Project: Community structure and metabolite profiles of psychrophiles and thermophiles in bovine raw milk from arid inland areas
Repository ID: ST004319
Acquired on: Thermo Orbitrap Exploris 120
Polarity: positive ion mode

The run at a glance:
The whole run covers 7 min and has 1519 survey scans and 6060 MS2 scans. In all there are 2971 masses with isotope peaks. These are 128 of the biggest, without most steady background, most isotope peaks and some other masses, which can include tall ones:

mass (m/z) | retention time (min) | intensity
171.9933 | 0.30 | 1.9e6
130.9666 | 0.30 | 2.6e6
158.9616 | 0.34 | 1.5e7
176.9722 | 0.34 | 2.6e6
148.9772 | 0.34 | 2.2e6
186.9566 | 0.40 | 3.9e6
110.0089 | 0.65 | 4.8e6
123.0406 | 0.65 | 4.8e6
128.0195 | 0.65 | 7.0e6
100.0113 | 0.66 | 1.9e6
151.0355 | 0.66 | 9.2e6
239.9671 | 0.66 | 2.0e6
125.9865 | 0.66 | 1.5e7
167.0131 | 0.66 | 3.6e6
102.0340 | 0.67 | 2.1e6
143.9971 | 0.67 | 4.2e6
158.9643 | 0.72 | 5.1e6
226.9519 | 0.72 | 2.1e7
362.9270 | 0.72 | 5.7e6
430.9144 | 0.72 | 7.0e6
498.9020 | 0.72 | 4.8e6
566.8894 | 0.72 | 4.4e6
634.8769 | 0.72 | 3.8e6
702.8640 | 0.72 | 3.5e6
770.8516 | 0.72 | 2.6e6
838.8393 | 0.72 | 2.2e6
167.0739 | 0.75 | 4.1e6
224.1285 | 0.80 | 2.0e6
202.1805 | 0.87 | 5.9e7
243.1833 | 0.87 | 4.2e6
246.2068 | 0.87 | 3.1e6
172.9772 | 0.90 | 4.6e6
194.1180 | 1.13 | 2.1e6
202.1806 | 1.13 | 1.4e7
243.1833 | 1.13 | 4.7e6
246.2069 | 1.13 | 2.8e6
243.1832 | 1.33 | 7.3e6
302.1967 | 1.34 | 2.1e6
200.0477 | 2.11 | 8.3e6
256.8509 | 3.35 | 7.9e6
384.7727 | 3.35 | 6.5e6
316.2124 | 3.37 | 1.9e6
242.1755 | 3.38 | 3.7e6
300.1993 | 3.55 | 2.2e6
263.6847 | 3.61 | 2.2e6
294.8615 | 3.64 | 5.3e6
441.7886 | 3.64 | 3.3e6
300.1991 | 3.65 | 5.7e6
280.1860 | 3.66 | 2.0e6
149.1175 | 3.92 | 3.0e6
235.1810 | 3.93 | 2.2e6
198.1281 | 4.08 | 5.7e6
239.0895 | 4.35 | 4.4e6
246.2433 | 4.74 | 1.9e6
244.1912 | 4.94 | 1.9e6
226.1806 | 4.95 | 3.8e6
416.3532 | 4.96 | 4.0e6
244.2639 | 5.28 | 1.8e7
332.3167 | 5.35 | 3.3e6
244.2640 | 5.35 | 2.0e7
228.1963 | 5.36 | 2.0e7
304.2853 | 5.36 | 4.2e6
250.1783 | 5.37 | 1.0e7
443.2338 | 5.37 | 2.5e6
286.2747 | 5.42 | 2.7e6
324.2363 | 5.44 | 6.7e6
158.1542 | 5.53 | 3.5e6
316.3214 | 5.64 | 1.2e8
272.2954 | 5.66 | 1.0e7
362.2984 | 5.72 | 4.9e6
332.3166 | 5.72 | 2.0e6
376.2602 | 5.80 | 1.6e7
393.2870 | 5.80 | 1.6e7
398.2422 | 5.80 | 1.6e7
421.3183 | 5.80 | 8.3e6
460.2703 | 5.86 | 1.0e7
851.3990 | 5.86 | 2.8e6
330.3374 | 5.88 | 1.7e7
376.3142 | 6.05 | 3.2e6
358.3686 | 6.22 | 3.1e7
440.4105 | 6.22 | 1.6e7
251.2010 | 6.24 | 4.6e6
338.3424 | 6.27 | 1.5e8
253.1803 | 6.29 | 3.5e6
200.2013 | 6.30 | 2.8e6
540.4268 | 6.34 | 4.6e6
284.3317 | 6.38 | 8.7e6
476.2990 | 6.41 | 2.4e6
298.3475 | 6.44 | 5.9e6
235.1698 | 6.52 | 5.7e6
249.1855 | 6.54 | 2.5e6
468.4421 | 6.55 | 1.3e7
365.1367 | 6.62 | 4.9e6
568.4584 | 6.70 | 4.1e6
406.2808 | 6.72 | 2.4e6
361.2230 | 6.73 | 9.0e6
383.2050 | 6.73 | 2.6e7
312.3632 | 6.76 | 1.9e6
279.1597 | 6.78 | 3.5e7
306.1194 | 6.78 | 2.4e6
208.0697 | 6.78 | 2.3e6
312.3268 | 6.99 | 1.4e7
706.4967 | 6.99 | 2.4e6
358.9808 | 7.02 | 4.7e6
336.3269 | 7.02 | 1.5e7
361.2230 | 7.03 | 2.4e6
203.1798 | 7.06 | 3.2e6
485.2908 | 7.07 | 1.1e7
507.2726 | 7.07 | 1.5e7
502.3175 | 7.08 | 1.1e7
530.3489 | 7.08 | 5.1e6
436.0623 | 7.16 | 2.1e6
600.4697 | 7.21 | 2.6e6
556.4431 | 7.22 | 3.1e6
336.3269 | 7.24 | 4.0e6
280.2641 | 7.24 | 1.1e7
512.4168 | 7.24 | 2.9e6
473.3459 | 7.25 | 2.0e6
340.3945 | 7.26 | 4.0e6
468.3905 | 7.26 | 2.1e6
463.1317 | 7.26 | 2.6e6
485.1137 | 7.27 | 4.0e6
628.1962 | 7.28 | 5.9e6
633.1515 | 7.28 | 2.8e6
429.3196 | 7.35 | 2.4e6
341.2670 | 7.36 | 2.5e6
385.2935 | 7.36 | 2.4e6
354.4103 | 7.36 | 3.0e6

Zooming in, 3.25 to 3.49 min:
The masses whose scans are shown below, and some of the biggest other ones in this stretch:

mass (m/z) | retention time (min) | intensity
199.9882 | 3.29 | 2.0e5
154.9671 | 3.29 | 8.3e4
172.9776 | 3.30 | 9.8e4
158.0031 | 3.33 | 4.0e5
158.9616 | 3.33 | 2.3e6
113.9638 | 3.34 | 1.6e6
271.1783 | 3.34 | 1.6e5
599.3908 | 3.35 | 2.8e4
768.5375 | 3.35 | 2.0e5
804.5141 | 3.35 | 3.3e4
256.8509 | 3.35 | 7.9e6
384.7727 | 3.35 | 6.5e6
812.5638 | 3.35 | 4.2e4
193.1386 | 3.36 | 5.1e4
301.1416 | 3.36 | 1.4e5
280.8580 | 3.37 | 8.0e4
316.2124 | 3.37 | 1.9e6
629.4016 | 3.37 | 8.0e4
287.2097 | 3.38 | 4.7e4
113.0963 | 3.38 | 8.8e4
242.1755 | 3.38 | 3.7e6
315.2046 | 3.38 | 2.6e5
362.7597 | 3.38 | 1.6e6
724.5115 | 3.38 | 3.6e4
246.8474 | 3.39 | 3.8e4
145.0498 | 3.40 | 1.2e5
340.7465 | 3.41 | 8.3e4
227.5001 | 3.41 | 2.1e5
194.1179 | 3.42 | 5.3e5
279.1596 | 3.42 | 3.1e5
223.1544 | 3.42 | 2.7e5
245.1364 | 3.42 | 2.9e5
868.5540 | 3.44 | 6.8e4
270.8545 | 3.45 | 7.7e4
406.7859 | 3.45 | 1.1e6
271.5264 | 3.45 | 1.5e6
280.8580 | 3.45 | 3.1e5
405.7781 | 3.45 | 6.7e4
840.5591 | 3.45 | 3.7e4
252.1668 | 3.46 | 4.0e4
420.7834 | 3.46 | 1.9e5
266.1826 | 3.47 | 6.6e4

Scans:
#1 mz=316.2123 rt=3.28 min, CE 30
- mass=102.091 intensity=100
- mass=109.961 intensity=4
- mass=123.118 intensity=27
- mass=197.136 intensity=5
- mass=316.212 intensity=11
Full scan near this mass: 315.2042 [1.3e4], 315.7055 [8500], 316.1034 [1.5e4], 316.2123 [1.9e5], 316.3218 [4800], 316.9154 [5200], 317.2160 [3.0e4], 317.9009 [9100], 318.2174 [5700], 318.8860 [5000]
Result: Tentative composition C16H30NO5+.
Peak assignments:
  102.091 C5H12NO+
  123.118 C9H15+ loss of C7H15NO5
  316.212 C16H30NO5+ (precursor)

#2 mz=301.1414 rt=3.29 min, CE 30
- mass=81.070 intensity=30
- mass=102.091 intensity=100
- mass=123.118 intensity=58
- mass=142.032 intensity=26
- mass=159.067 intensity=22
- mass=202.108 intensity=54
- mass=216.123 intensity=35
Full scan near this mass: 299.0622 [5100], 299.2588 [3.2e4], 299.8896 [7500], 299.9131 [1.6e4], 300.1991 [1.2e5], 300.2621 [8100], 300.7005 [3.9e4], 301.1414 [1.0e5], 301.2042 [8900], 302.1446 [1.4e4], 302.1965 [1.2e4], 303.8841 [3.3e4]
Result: Composition C16H22NaO4+; not identified further. Another ion of the same compound would help confirm this. Much of the strong signal is not assigned to this ion.

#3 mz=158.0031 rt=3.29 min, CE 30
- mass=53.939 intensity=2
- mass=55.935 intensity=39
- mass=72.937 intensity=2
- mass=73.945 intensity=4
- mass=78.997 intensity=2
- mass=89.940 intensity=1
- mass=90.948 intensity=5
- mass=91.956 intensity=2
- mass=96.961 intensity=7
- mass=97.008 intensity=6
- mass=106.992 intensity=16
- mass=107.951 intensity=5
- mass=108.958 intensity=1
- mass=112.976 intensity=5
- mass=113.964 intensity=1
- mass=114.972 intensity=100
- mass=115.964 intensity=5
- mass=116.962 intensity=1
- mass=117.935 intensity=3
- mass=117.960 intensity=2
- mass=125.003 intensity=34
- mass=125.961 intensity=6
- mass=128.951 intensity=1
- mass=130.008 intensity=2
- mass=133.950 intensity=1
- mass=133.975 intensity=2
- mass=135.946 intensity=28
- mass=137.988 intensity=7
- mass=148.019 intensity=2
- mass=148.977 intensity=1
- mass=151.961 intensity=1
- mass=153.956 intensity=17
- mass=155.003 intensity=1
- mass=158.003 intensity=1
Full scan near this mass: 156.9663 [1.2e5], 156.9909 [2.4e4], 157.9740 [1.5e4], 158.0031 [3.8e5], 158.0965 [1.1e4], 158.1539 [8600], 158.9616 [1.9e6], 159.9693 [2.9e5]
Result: Reads as inorganic or metal-containing ion.

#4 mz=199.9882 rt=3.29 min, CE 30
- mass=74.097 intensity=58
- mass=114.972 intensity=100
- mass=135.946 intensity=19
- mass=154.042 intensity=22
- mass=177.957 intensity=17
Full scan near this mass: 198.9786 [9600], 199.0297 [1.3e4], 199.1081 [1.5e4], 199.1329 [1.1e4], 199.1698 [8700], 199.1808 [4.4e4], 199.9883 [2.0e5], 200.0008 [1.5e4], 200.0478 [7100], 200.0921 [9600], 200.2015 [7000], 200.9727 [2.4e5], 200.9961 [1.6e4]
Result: Reads as inorganic or metal-containing ion.

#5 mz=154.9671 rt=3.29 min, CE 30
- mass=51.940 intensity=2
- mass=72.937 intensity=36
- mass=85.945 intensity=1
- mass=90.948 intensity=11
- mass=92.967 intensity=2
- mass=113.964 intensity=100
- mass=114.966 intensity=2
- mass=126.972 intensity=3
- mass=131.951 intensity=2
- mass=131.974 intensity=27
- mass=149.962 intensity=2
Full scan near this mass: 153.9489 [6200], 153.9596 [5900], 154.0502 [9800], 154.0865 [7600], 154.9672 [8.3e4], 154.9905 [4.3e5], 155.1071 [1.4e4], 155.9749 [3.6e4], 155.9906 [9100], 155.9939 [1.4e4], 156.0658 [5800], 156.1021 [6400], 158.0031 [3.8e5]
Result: Reads as inorganic or metal-containing ion. The spectrum may be mixed.

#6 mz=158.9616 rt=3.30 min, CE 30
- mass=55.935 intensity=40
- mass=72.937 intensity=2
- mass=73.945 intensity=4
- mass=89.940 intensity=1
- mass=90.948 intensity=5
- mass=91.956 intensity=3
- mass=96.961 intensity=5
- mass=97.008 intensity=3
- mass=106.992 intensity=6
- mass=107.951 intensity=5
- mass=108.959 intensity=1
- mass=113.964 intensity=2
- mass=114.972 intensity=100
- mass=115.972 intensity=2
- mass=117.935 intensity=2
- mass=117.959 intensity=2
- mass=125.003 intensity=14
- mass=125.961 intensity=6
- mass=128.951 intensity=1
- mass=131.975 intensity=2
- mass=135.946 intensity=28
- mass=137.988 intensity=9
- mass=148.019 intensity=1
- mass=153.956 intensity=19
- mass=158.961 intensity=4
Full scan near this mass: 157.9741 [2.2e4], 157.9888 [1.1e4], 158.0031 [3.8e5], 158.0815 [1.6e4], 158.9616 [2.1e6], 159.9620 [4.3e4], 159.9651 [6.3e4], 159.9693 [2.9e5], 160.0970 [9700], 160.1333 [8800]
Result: Reads as salt cluster ion.

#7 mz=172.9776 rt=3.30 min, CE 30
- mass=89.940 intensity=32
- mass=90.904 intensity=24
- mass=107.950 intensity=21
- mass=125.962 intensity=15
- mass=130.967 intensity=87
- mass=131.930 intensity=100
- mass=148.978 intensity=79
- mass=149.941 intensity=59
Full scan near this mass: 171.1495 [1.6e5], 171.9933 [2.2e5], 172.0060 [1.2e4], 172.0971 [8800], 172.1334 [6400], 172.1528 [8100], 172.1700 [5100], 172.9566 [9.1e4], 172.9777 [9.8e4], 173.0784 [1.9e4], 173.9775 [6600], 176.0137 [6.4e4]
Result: Reads as inorganic or metal-containing ion. The spectrum may be mixed.

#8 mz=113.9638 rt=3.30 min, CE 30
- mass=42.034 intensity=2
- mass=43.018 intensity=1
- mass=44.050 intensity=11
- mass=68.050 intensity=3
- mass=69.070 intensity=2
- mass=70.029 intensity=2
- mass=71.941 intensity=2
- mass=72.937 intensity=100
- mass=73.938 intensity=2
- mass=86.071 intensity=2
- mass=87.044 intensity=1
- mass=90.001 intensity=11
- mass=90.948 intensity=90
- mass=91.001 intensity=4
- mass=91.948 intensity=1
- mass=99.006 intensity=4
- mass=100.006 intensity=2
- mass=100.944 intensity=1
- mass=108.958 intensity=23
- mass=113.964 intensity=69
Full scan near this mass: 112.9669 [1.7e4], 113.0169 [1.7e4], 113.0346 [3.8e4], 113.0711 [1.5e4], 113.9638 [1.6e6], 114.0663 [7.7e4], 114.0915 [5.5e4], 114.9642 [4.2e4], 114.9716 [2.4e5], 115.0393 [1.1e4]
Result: Reads as iron adduct ion (FeC2H4NO+).

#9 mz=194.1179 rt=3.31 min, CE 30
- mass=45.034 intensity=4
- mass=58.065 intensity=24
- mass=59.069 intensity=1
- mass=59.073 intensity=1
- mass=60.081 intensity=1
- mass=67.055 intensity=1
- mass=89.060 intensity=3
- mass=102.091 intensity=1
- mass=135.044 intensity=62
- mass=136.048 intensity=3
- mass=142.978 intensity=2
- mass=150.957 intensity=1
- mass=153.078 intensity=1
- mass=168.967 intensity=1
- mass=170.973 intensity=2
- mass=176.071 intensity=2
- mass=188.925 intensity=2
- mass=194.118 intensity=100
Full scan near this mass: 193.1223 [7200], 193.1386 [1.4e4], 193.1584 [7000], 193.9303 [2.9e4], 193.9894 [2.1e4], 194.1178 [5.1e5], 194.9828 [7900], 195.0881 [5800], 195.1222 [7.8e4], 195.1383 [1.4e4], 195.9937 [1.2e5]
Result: Tentatively (4-carboxyphenyl)methyl-trimethylazanium, C[N+](C)(C)Cc1ccc(C(=O)O)cc1 (C11H16NO2, [M]+).
Peak assignments:
  45.034 C2H5O+ loss of C9H11NO
  58.065 C3H8N+ loss of C8H8O2
  135.044 C8H7O2+ loss of C3H9N
  194.118 C11H16NO2+ (precursor)
Structure candidates for C11H16NO2 [M]+, most likely first:
  (4-carboxyphenyl)methyl-trimethylazanium, C[N+](C)(C)Cc1ccc(C(=O)O)cc1 56%
  (3-carboxyphenyl)methyl-trimethylazanium, C[N+](C)(C)Cc1cccc(C(=O)O)c1 6%
  something else 38%

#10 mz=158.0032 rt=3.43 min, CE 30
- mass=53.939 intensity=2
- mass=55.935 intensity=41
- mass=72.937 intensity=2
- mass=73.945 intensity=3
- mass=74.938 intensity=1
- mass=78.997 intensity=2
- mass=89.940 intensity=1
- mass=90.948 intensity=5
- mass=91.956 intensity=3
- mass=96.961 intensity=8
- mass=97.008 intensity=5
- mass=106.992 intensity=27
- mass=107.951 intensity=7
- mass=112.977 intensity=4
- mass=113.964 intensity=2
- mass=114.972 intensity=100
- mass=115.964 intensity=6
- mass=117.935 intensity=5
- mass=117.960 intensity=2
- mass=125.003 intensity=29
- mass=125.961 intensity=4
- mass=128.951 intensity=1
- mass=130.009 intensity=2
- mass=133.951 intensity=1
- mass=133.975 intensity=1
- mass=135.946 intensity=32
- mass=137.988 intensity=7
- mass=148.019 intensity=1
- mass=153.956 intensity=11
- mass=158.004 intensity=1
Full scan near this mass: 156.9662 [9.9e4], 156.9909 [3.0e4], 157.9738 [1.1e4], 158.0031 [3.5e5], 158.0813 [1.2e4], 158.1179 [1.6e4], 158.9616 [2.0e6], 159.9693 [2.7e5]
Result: Reads as inorganic or metal-containing ion.

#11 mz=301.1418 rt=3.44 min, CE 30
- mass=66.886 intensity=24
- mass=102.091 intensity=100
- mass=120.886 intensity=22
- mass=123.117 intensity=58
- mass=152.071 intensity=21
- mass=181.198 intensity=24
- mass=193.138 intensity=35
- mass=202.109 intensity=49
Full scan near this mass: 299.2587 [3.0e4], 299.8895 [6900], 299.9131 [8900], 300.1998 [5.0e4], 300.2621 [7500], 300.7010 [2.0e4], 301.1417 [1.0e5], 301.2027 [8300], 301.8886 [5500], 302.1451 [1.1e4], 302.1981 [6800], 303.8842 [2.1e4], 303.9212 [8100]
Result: Composition C16H22NaO4+; not identified further. Another ion of the same compound would help confirm this. Much of the strong signal is not assigned to this ion.

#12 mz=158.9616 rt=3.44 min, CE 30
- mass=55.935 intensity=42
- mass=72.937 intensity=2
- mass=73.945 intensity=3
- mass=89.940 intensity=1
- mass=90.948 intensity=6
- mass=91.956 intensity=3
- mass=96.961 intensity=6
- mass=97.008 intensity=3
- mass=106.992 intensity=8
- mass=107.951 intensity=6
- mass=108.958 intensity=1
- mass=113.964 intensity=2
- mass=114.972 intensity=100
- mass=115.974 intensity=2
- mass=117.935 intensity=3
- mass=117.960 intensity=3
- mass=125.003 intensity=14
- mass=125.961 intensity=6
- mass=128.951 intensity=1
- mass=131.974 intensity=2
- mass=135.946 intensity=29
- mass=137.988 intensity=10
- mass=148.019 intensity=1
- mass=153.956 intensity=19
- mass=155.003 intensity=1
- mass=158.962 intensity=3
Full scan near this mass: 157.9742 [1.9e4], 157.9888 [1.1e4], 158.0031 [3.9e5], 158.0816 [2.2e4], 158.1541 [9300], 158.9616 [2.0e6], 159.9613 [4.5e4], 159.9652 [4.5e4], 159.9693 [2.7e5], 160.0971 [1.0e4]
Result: Reads as salt cluster ion.

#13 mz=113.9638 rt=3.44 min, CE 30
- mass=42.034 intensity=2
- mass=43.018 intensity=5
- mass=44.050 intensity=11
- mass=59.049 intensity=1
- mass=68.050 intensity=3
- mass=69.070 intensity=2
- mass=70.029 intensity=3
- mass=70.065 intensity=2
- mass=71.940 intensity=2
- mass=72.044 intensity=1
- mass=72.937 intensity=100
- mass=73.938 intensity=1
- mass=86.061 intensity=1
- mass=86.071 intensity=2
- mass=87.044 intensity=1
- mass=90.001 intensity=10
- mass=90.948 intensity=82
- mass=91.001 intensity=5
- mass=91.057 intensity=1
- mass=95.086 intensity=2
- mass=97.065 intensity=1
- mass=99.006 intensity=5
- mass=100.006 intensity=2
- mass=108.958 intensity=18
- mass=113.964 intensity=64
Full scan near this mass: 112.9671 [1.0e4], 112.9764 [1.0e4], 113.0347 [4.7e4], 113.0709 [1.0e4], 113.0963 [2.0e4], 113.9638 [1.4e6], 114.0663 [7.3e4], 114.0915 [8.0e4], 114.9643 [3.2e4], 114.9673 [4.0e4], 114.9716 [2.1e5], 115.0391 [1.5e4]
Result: Reads as iron adduct ion (FeC2H4NO+).

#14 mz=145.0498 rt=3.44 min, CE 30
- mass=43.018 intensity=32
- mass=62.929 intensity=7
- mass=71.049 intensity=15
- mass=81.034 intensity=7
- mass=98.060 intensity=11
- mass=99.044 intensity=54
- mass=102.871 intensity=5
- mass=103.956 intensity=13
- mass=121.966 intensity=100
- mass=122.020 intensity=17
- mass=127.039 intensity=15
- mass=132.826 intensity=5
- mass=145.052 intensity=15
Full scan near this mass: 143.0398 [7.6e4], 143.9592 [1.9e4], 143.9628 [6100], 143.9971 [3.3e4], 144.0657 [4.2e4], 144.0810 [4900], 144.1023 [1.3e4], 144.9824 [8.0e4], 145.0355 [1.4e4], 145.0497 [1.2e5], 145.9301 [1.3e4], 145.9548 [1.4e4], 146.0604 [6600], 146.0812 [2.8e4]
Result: Composition C6H9O4+; not identified further. Much of the strong signal is not assigned to this ion.

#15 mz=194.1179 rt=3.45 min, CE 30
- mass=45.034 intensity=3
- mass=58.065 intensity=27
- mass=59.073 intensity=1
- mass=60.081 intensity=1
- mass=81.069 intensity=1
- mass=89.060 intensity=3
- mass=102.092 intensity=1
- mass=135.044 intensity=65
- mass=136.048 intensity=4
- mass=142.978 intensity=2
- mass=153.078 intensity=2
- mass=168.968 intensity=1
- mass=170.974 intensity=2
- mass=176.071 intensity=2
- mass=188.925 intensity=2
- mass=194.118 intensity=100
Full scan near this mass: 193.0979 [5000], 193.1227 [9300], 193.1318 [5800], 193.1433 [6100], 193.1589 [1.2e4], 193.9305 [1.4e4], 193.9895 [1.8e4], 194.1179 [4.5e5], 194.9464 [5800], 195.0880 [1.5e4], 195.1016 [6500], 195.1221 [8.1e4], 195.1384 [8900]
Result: Tentatively (4-carboxyphenyl)methyl-trimethylazanium, C[N+](C)(C)Cc1ccc(C(=O)O)cc1 (C11H16NO2, [M]+).
Peak assignments:
  45.034 C2H5O+ loss of C9H11NO
  58.065 C3H8N+ loss of C8H8O2
  135.044 C8H7O2+ loss of C3H9N
  194.118 C11H16NO2+ (precursor)
Structure candidates for C11H16NO2 [M]+, most likely first:
  (4-carboxyphenyl)methyl-trimethylazanium, C[N+](C)(C)Cc1ccc(C(=O)O)cc1 56%
  (3-carboxyphenyl)methyl-trimethylazanium, C[N+](C)(C)Cc1cccc(C(=O)O)c1 6%
  something else 38%

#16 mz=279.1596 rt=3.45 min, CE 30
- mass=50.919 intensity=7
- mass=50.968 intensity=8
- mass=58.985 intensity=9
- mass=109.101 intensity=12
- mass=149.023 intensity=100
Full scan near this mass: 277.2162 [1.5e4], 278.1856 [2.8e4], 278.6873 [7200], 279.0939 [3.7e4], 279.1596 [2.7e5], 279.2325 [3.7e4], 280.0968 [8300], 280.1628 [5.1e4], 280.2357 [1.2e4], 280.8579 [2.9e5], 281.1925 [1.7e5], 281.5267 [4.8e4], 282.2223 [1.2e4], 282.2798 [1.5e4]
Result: Likely formula C16H22O4 ([M+H]+, ion C16H23O4+). Likely class: Benzene and substituted derivatives.
Peak assignments:
  109.101 C8H13+ loss of C8H10O4
  149.023 C8H5O3+ loss of C8H18O

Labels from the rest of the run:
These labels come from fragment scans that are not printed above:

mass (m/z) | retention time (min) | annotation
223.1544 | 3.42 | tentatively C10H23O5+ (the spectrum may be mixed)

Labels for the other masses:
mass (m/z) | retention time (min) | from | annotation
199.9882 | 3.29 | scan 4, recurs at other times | probably an inorganic or metal-containing ion (perhaps background, or a peak's tail)
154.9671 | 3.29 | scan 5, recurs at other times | probably an inorganic or metal-containing ion (perhaps background, or a peak's tail)
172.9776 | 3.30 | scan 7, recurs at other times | probably an inorganic or metal-containing ion (perhaps background, or a peak's tail)
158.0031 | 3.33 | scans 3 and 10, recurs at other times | probably an inorganic or metal-containing ion (perhaps background, or a peak's tail)
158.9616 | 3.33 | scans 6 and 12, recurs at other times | probably a salt cluster ion (perhaps background, or a peak's tail)
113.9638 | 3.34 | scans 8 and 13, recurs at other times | probably an iron adduct ion (perhaps background, or a peak's tail)
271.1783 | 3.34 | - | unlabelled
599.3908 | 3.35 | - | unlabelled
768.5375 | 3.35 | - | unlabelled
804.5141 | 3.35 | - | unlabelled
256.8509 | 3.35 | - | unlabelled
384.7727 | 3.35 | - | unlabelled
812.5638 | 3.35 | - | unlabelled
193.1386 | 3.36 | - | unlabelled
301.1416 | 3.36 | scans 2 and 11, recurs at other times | probably C16H22NaO4+ (the spectrum may be mixed) (perhaps background, or a peak's tail)
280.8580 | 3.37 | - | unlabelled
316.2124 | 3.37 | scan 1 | tentatively C16H30NO5+
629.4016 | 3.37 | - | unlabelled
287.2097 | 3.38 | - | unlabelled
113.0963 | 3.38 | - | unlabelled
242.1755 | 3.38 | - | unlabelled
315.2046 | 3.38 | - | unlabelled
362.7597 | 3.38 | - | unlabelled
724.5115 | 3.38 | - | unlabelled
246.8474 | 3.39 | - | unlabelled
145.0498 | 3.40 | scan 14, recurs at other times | probably C6H9O4+ (the spectrum may be mixed) (perhaps background, or a peak's tail)
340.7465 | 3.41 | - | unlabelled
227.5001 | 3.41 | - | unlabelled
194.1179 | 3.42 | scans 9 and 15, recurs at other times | tentatively (4-carboxyphenyl)methyl-trimethylazanium, C11H16NO2 [M]+, usually a lab contaminant (perhaps background, or a peak's tail)
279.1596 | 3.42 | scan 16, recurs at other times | probably C16H22O4 [M+H]+ (perhaps background, or a peak's tail)
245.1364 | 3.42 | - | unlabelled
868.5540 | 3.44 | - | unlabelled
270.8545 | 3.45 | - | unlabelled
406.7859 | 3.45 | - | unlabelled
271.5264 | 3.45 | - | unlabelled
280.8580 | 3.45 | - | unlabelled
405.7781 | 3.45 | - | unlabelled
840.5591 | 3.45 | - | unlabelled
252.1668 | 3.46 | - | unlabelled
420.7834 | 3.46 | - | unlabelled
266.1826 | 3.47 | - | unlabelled